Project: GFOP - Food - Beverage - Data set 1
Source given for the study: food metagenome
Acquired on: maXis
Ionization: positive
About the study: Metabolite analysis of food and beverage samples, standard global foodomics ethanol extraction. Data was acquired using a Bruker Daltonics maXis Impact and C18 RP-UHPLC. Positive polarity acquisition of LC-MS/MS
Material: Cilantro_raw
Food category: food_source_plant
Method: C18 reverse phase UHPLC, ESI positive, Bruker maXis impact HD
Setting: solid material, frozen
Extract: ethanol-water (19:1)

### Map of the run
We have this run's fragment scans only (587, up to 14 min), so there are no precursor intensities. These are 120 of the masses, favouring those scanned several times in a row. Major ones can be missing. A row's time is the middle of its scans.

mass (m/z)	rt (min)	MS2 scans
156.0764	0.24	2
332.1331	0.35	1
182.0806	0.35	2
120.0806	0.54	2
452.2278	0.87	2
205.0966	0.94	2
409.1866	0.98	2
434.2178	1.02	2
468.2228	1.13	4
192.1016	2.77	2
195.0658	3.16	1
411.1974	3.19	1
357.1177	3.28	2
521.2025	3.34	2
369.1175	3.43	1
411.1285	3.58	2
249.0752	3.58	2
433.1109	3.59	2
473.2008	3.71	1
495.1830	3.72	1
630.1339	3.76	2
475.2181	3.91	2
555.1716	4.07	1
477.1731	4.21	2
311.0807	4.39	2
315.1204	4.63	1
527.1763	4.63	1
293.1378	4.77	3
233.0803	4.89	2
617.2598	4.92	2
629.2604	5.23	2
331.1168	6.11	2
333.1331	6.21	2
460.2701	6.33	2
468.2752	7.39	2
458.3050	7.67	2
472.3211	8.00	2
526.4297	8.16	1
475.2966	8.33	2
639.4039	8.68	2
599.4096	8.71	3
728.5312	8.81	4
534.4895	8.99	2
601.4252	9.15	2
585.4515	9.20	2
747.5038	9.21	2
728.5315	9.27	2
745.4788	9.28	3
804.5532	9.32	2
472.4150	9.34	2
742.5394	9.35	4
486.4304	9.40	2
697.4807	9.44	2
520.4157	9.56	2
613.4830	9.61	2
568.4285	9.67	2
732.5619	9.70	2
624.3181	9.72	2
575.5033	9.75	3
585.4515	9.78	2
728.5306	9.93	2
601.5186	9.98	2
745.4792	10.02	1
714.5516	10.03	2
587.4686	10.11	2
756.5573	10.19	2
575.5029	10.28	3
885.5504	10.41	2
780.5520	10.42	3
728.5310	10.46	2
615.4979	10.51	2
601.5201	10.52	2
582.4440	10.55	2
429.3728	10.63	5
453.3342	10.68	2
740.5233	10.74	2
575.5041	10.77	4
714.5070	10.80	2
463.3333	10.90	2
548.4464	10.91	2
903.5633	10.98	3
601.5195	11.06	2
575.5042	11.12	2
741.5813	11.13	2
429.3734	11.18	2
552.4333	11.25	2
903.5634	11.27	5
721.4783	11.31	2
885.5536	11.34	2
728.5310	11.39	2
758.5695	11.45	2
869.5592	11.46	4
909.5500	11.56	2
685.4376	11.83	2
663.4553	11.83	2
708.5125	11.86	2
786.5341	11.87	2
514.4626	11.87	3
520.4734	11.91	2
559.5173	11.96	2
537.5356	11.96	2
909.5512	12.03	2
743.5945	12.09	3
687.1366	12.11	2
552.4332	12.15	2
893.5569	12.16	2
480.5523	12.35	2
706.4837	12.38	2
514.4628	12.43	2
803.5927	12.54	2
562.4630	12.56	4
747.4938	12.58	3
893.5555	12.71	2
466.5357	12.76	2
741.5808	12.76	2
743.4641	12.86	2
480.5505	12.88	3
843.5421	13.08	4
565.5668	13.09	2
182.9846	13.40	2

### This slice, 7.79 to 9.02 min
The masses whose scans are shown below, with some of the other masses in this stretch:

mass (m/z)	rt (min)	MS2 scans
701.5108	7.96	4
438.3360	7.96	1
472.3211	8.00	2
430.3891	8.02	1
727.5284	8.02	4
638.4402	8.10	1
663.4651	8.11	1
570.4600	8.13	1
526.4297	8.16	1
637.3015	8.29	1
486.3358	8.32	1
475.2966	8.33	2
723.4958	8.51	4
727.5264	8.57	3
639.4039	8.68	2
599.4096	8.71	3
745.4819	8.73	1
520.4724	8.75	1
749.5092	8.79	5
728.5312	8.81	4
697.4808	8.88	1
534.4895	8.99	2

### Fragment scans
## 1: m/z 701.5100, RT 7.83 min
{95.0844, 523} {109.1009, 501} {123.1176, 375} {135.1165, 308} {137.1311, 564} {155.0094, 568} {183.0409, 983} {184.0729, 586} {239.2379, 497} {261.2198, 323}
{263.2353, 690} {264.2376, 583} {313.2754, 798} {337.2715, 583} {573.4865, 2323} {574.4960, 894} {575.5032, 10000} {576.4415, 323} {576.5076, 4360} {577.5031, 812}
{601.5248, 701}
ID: Ion C39H74O8P+, likely [M+H]+ of C39H73O8P; structure open. Confidence 0.98. Class: Glycerophospholipids.
Peaks:
- 95.0844 C7H11+
- 109.1009 C8H13+
- 155.0094 C3H8O5P+
- 183.0409 C5H12O5P+
- 239.2379 C16H31O+
- 263.2353 C18H31O+
- 337.2715 C21H37O3+
- 573.4865 C37H65O4+
- 575.5032 C37H67O4+

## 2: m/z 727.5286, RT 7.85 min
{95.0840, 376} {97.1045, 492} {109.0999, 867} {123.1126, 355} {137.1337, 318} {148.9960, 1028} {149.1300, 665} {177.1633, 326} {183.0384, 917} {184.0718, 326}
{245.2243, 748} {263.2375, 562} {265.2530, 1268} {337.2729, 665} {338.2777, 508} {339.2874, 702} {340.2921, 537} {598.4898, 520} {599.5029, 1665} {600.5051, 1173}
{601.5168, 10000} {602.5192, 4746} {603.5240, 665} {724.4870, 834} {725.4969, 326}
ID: Ion C41H76O8P+, likely [M+H]+ of C41H75O8P; structure open. Confidence 0.93.
Peaks:
- 263.2375 C18H31O+
- 265.2530 C18H33O+
- 337.2729 C21H37O3+
- 339.2874 C21H39O3+
- 599.5029 C39H67O4+
- 601.5168 C39H69O4+

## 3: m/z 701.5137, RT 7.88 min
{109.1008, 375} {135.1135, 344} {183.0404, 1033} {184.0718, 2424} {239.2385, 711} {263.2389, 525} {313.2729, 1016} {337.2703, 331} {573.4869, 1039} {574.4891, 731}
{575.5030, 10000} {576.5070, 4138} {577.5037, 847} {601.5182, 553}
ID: Ion C39H74O8P+, likely [M+H]+ of C39H73O8P; structure open. Confidence 0.97.
Peaks:
- 183.0404 C5H12O5P+
- 313.2729 C19H37O3+
- 573.4869 C37H65O4+
- 575.5030 C37H67O4+
- 601.5182 C39H69O4+

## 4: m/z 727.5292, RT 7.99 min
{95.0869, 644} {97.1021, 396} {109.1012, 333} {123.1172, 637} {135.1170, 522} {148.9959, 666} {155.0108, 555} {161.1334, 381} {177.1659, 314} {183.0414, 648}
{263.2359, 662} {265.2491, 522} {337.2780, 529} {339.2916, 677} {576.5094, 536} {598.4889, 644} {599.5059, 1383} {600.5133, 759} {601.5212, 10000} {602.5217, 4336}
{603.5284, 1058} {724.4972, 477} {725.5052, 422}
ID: Ion C41H76O8P+, likely [M+H]+ of C41H75O8P; structure open. Confidence 0.92.
Peaks:
- 123.1172 C9H15+
- 135.1170 C10H15+
- 155.0108 C3H8O5P+
- 183.0414 C5H12O5P+
- 263.2359 C18H31O+
- 601.5212 C39H69O4+

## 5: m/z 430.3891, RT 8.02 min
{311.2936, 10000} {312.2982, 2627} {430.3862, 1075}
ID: Tentatively bis(2-hydroxyethyl)-methyl-(2-octadecanoyloxyethyl)azanium, CCCCCCCCCCCCCCCCCC(=O)OCC[N+](C)(CCO)CCO or a related isomer (C25H52NO4, [M]+). Confidence 0.62.
Peaks:
- 311.2936 C20H39O2+
- 430.3862 precursor

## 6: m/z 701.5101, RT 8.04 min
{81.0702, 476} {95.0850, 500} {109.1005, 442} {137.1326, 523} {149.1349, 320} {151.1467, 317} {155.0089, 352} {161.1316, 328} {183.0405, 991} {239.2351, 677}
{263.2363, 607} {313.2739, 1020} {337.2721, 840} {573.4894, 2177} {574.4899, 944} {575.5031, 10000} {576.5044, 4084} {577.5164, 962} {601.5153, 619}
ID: Ion C39H74O8P+, likely [M+H]+ of C39H73O8P; structure open. Confidence 0.99. Class: Glycerophospholipids.
Peaks:
- 81.0702 C6H9+
- 95.0850 C7H11+
- 109.1005 C8H13+
- 137.1326 C10H17+
- 183.0405 C5H12O5P+
- 239.2351 C16H31O+
- 263.2363 C18H31O+
- 313.2739 C19H37O3+
- 337.2721 C21H37O3+
- 573.4894 C37H65O4+
- 575.5031 C37H67O4+
- 577.5164 C37H69O4+
- 601.5153 C39H69O4+

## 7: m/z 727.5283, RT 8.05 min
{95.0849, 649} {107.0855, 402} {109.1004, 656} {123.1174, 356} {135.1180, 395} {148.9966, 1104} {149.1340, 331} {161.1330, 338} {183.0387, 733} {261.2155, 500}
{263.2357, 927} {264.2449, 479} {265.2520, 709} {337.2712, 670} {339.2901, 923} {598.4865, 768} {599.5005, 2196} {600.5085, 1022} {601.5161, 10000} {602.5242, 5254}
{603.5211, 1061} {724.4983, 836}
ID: Ion C41H76O8P+, likely [M+H]+ of C41H75O8P; structure open. Confidence 0.92.
Peaks:
- 95.0849 C7H11+
- 107.0855 C8H11+
- 109.1004 C8H13+
- 263.2357 C18H31O+
- 265.2520 C18H33O+
- 337.2712 C21H37O3+
- 339.2901 C21H39O3+
- 599.5005 C39H67O4+
- 600.5085 C39H68O4+•
- 601.5161 C39H69O4+
- 602.5242 C39H70O4+•

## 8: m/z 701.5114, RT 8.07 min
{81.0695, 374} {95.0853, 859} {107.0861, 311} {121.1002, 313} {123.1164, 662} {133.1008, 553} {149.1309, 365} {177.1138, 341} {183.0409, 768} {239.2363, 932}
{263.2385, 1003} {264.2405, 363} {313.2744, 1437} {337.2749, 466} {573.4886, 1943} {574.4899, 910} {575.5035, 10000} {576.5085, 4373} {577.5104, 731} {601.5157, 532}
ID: Ion C39H74O8P+, likely [M+H]+ of C39H73O8P; structure open. Confidence 0.99.
Peaks:
- 95.0853 C7H11+
- 123.1164 C9H15+
- 133.1008 C10H13+
- 183.0409 C5H12O5P+
- 239.2363 C16H31O+
- 313.2744 C19H37O3+
- 337.2749 C21H37O3+
- 573.4886 C37H65O4+
- 575.5035 C37H67O4+
- 601.5157 C39H69O4+

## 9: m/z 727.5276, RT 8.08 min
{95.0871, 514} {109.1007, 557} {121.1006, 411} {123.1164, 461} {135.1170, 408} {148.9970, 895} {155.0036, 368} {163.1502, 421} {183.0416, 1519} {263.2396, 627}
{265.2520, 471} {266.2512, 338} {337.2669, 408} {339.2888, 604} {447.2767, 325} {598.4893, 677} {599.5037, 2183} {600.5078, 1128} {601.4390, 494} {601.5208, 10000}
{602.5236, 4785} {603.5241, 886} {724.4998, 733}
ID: Ion C41H76O8P+, likely [M+H]+ of C41H75O8P; structure open. Confidence 0.92.
Peaks:
- 109.1007 C8H13+
- 121.1006 C9H13+
- 123.1164 C9H15+
- 135.1170 C10H15+
- 183.0416 C5H12O5P+
- 265.2520 C18H33O+
- 339.2888 C21H39O3+
- 599.5037 C39H67O4+
- 600.5078 C39H68O4+•
- 601.5208 C39H69O4+

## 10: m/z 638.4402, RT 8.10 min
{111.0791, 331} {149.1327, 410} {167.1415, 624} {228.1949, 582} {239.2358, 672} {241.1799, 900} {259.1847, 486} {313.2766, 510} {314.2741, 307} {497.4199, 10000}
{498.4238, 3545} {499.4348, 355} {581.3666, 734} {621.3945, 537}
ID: Ion formula C32H65NO9P+; adduct and structure open. Confidence 1.00.
Peaks:
- 149.1327 C11H17+
- 228.1949 C13H26NO2+
- 239.2358 C16H31O+
- 241.1799 C14H25O3+
- 497.4199 C30H57O5+

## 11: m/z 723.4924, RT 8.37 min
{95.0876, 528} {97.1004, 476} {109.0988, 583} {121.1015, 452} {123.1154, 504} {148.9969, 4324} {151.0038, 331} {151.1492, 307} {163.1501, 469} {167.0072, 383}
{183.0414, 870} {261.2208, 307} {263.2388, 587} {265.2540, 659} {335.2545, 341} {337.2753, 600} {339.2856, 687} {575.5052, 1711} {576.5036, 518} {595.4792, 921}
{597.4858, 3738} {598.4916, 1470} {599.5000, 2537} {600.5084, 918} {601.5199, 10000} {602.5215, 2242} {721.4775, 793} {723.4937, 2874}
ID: Ion formula probably C39H73NaO8P+. Confidence 0.84.
Peaks:
- 97.1004 C7H13+
- 121.1015 C9H13+
- 148.9969 C2H7NaO4P+
- 339.2856 C19H40NaO3+
- 575.5052 C37H67O4+
- 595.4792 C34H69NaO4P+
- 599.5000 C37H68NaO4+
- 723.4937 precursor

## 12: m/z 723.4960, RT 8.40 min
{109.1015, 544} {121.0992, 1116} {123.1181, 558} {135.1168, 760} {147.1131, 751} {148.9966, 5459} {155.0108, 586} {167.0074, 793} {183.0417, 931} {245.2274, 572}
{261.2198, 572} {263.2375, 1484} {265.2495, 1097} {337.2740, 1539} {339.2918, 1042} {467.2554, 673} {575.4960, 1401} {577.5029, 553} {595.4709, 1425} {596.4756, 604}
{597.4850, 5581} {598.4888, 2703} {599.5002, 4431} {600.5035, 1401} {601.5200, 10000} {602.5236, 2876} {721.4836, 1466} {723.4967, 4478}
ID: Ion formula probably C39H73NaO8P+. This scan alone may not settle the call. Confidence 0.80.
Peaks:
- 109.1015 C8H13+
- 135.1168 C10H15+
- 148.9966 C2H7NaO4P+
- 167.0074 C2H9NaO5P+
- 263.2375 C18H31O+
- 265.2495 C16H34NaO+
- 337.2740 C21H37O3+
- 599.5002 C37H68NaO4+
- 723.4967 precursor

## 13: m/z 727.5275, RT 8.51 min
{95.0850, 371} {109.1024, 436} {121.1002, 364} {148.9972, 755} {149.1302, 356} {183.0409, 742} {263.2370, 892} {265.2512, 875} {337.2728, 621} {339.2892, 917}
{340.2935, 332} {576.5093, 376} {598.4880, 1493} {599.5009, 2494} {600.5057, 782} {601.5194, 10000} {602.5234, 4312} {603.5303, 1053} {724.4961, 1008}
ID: Ion C41H76O8P+, likely [M+H]+ of C41H75O8P; structure open. Confidence 0.93.
Peaks:
- 183.0409 C5H12O5P+
- 263.2370 C18H31O+
- 265.2512 C18H33O+
- 337.2728 C21H37O3+
- 339.2892 C21H39O3+
- 599.5009 C39H67O4+
- 601.5194 C39H69O4+
- 603.5303 C39H71O4+

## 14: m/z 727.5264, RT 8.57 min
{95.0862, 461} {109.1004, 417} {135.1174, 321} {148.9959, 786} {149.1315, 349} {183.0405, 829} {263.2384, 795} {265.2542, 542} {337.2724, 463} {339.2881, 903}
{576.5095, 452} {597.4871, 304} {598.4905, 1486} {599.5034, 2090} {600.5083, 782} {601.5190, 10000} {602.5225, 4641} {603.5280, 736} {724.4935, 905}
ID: Ion C41H76O8P+, likely [M+H]+ of C41H75O8P; structure open. Confidence 0.92.
Peaks:
- 95.0862 C7H11+
- 109.1004 C8H13+
- 183.0405 C5H12O5P+
- 337.2724 C21H37O3+
- 339.2881 C21H39O3+
- 599.5034 C39H67O4+
- 601.5190 C39H69O4+

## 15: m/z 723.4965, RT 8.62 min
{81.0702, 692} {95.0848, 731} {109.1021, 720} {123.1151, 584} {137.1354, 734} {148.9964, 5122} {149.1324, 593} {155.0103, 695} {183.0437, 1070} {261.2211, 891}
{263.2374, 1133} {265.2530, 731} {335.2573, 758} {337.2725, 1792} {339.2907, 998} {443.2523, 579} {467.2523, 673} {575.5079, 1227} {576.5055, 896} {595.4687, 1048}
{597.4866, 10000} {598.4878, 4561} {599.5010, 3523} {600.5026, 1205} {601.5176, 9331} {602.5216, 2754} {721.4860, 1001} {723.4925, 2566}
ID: Small ions: 149.1324 C11H17+, 95.0848 C7H11+, 81.0702 C6H9+.

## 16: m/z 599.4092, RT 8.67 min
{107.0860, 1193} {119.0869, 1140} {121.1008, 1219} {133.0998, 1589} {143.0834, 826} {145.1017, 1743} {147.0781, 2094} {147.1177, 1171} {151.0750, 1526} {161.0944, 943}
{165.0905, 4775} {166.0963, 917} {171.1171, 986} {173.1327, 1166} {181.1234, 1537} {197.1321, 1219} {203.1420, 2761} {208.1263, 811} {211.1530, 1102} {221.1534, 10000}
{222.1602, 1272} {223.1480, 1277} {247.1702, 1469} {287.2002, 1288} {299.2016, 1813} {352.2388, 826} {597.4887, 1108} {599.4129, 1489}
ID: Ion formula probably C40H55O4+. Confidence 0.81.
Peaks:
- 107.0860 C8H11+
- 121.1008 C9H13+
- 145.1017 C11H13+
- 151.0750 C9H11O2+
- 165.0905 C10H13O2+
- 171.1171 C13H15+
- 173.1327 C13H17+
- 197.1321 C15H17+
- 203.1420 C14H19O+
- 221.1534 C14H21O2+
- 222.1602 C14H22O2+•
- 223.1480 C17H19+
- 247.1702 C16H23O2+
- 287.2002 C19H27O2+
- 299.2016 C20H27O2+
- 599.4129 precursor

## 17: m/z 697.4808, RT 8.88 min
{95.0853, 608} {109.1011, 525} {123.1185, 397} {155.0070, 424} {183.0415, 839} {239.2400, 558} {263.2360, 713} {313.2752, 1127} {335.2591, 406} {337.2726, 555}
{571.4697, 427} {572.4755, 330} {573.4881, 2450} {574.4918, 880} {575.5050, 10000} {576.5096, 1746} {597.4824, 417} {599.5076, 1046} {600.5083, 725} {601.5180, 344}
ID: Small ions: 109.1011 C8H13+, 95.0853 C7H11+.

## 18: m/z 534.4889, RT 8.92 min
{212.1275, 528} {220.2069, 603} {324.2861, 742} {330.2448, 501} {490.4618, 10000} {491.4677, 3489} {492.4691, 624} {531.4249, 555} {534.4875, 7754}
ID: Candidate ion formulas, none certain: C34H64NO3+, score 0.43.

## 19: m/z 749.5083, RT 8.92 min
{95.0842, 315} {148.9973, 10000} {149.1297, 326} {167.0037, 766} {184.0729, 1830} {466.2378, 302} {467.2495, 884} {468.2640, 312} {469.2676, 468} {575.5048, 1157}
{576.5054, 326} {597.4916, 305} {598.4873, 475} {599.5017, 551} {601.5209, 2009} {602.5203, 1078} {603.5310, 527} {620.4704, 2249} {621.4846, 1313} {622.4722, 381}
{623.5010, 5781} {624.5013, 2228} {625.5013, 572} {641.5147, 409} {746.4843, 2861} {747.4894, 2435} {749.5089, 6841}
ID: Ion C41H75NaO8P+, likely [M+Na]+ of C41H75O8P; structure open. Confidence 0.92.
Peaks:
- 148.9973 C2H7NaO4P+
- 575.5048 C37H67O4+
- 601.5209 C39H69O4+
- 641.5147 C41H69O5+
- 749.5089 precursor

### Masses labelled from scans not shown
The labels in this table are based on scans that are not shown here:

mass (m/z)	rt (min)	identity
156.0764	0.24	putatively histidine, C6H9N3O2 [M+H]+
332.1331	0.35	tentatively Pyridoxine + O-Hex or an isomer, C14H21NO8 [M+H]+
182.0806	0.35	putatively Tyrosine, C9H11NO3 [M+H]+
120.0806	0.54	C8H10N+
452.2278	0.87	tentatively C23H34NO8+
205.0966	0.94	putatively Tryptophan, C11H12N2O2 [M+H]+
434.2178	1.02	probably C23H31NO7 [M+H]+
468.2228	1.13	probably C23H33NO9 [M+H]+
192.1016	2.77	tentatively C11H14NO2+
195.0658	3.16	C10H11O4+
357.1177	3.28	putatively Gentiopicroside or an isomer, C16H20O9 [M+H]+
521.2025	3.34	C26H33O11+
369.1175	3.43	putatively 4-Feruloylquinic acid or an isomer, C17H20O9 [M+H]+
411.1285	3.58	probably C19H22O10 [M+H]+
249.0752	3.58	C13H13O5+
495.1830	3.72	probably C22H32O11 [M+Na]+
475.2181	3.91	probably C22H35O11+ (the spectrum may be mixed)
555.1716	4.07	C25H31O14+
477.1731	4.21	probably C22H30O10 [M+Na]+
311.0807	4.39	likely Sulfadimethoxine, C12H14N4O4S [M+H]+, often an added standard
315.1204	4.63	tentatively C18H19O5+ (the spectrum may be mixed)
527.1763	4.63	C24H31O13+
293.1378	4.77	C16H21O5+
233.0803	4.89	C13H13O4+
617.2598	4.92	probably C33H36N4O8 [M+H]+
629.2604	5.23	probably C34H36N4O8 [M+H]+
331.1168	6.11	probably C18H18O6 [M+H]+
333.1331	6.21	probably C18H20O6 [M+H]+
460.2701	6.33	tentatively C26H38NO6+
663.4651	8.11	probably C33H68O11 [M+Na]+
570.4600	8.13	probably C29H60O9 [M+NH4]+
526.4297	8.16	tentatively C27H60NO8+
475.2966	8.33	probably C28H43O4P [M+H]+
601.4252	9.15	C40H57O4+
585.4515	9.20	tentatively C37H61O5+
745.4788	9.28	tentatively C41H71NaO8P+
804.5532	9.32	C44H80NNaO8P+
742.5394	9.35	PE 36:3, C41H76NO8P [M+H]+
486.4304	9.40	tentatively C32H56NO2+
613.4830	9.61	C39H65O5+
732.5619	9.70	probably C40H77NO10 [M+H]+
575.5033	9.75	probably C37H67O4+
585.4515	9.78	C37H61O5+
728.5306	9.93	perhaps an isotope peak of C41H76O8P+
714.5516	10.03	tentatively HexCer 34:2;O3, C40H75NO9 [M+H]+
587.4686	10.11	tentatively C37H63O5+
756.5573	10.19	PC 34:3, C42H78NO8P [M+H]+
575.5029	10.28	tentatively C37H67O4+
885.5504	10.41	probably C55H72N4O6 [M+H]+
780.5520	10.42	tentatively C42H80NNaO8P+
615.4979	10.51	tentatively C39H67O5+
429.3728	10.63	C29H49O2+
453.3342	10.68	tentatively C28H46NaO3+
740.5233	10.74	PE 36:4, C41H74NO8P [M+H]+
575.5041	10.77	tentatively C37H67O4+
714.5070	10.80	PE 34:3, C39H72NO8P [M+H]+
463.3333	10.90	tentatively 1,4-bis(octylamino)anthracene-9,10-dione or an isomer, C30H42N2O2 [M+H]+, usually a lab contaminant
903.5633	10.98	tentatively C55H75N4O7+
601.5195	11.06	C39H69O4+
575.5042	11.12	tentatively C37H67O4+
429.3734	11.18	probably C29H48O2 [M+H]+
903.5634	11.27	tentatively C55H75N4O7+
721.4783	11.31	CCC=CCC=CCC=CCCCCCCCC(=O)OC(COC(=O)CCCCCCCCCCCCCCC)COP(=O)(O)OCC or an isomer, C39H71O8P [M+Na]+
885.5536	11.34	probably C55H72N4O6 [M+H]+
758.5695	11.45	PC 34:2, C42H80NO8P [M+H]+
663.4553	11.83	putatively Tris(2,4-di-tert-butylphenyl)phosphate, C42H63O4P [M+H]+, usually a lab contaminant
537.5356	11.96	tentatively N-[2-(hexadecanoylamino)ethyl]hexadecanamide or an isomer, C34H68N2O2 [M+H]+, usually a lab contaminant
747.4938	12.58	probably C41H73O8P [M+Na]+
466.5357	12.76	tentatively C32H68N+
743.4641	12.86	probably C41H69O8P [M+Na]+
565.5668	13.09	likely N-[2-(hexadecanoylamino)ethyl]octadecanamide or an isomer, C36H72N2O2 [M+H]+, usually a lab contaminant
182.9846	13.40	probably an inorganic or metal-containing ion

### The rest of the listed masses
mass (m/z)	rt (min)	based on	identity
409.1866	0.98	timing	probably [2M+H]+ of the molecule that gives 205.0966 (putatively Tryptophan)
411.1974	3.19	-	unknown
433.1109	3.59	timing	probably [M+Na]+ of the molecule that gives 411.1285 (C19H22O10)
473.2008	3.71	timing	probably [M+H]+ of the molecule that gives 495.1830 (C22H32O11)
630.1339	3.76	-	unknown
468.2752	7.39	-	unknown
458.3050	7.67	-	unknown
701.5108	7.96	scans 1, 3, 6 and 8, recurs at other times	probably C39H73O8P [M+H]+ (perhaps background, or a peak's tail)
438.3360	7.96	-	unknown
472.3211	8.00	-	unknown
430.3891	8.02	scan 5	tentatively bis(2-hydroxyethyl)-methyl-(2-octadecanoyloxyethyl)azanium or an isomer, C25H52NO4 [M]+, usually a lab contaminant
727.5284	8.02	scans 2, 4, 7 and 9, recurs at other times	probably C41H75O8P [M+H]+ (perhaps background, or a peak's tail)
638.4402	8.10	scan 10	C32H65NO9P+
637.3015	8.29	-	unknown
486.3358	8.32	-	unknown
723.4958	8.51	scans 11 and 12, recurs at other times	tentatively C39H73NaO8P+ (perhaps background, or a peak's tail)
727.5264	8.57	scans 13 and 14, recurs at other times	probably C41H75O8P [M+H]+ (perhaps background, or a peak's tail)
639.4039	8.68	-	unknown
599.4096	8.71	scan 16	tentatively C40H55O4+
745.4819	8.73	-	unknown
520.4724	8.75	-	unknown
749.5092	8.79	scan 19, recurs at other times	probably C41H75O8P [M+Na]+ (perhaps background, or a peak's tail)
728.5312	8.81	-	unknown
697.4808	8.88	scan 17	unknown
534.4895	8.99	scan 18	unknown
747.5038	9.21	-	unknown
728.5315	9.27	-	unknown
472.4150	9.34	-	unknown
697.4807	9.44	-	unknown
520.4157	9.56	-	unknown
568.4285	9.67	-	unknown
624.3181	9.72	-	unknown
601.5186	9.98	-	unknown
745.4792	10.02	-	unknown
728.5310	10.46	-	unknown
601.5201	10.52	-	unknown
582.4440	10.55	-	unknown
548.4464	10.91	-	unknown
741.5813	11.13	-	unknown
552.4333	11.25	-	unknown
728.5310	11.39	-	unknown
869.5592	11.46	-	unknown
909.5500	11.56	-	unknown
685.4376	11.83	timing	probably [M+Na]+ of the molecule that gives 663.4553 (putatively Tris(2,4-di-tert-butylphenyl)phosphate), usually a lab contaminant
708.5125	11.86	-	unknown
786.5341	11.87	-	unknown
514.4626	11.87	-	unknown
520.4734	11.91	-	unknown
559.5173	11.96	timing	probably [M+Na]+ of the molecule that gives 537.5356 (tentatively N-[2-(hexadecanoylamino)ethyl]hexadecanamide or an isomer), usually a lab contaminant
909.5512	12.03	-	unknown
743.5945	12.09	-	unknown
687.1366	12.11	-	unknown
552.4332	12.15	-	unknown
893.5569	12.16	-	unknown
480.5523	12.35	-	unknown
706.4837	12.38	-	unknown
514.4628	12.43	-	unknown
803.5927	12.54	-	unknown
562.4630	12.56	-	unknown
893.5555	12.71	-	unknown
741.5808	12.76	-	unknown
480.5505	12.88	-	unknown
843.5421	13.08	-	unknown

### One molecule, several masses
- At 0.94 min, 2 masses probably come from one molecule, putatively Tryptophan (C11H12N2O2): 205.0966 [M+H]+ and 409.1866 [2M+H]+.
- At 3.58 min, 2 masses probably come from one molecule, C19H22O10: 411.1285 [M+H]+ and 433.1109 [M+Na]+.
- At 3.72 min, 2 masses probably come from one molecule, C22H32O11: 495.1830 [M+Na]+ and 473.2008 [M+H]+.
- At 11.83 min, 2 masses probably come from one molecule, putatively Tris(2,4-di-tert-butylphenyl)phosphate (C42H63O4P), usually a lab contaminant: 663.4553 [M+H]+ and 685.4376 [M+Na]+.
- At 11.96 min, 2 masses probably come from one molecule, tentatively N-[2-(hexadecanoylamino)ethyl]hexadecanamide or an isomer (C34H68N2O2), usually a lab contaminant: 537.5356 [M+H]+ and 559.5173 [M+Na]+.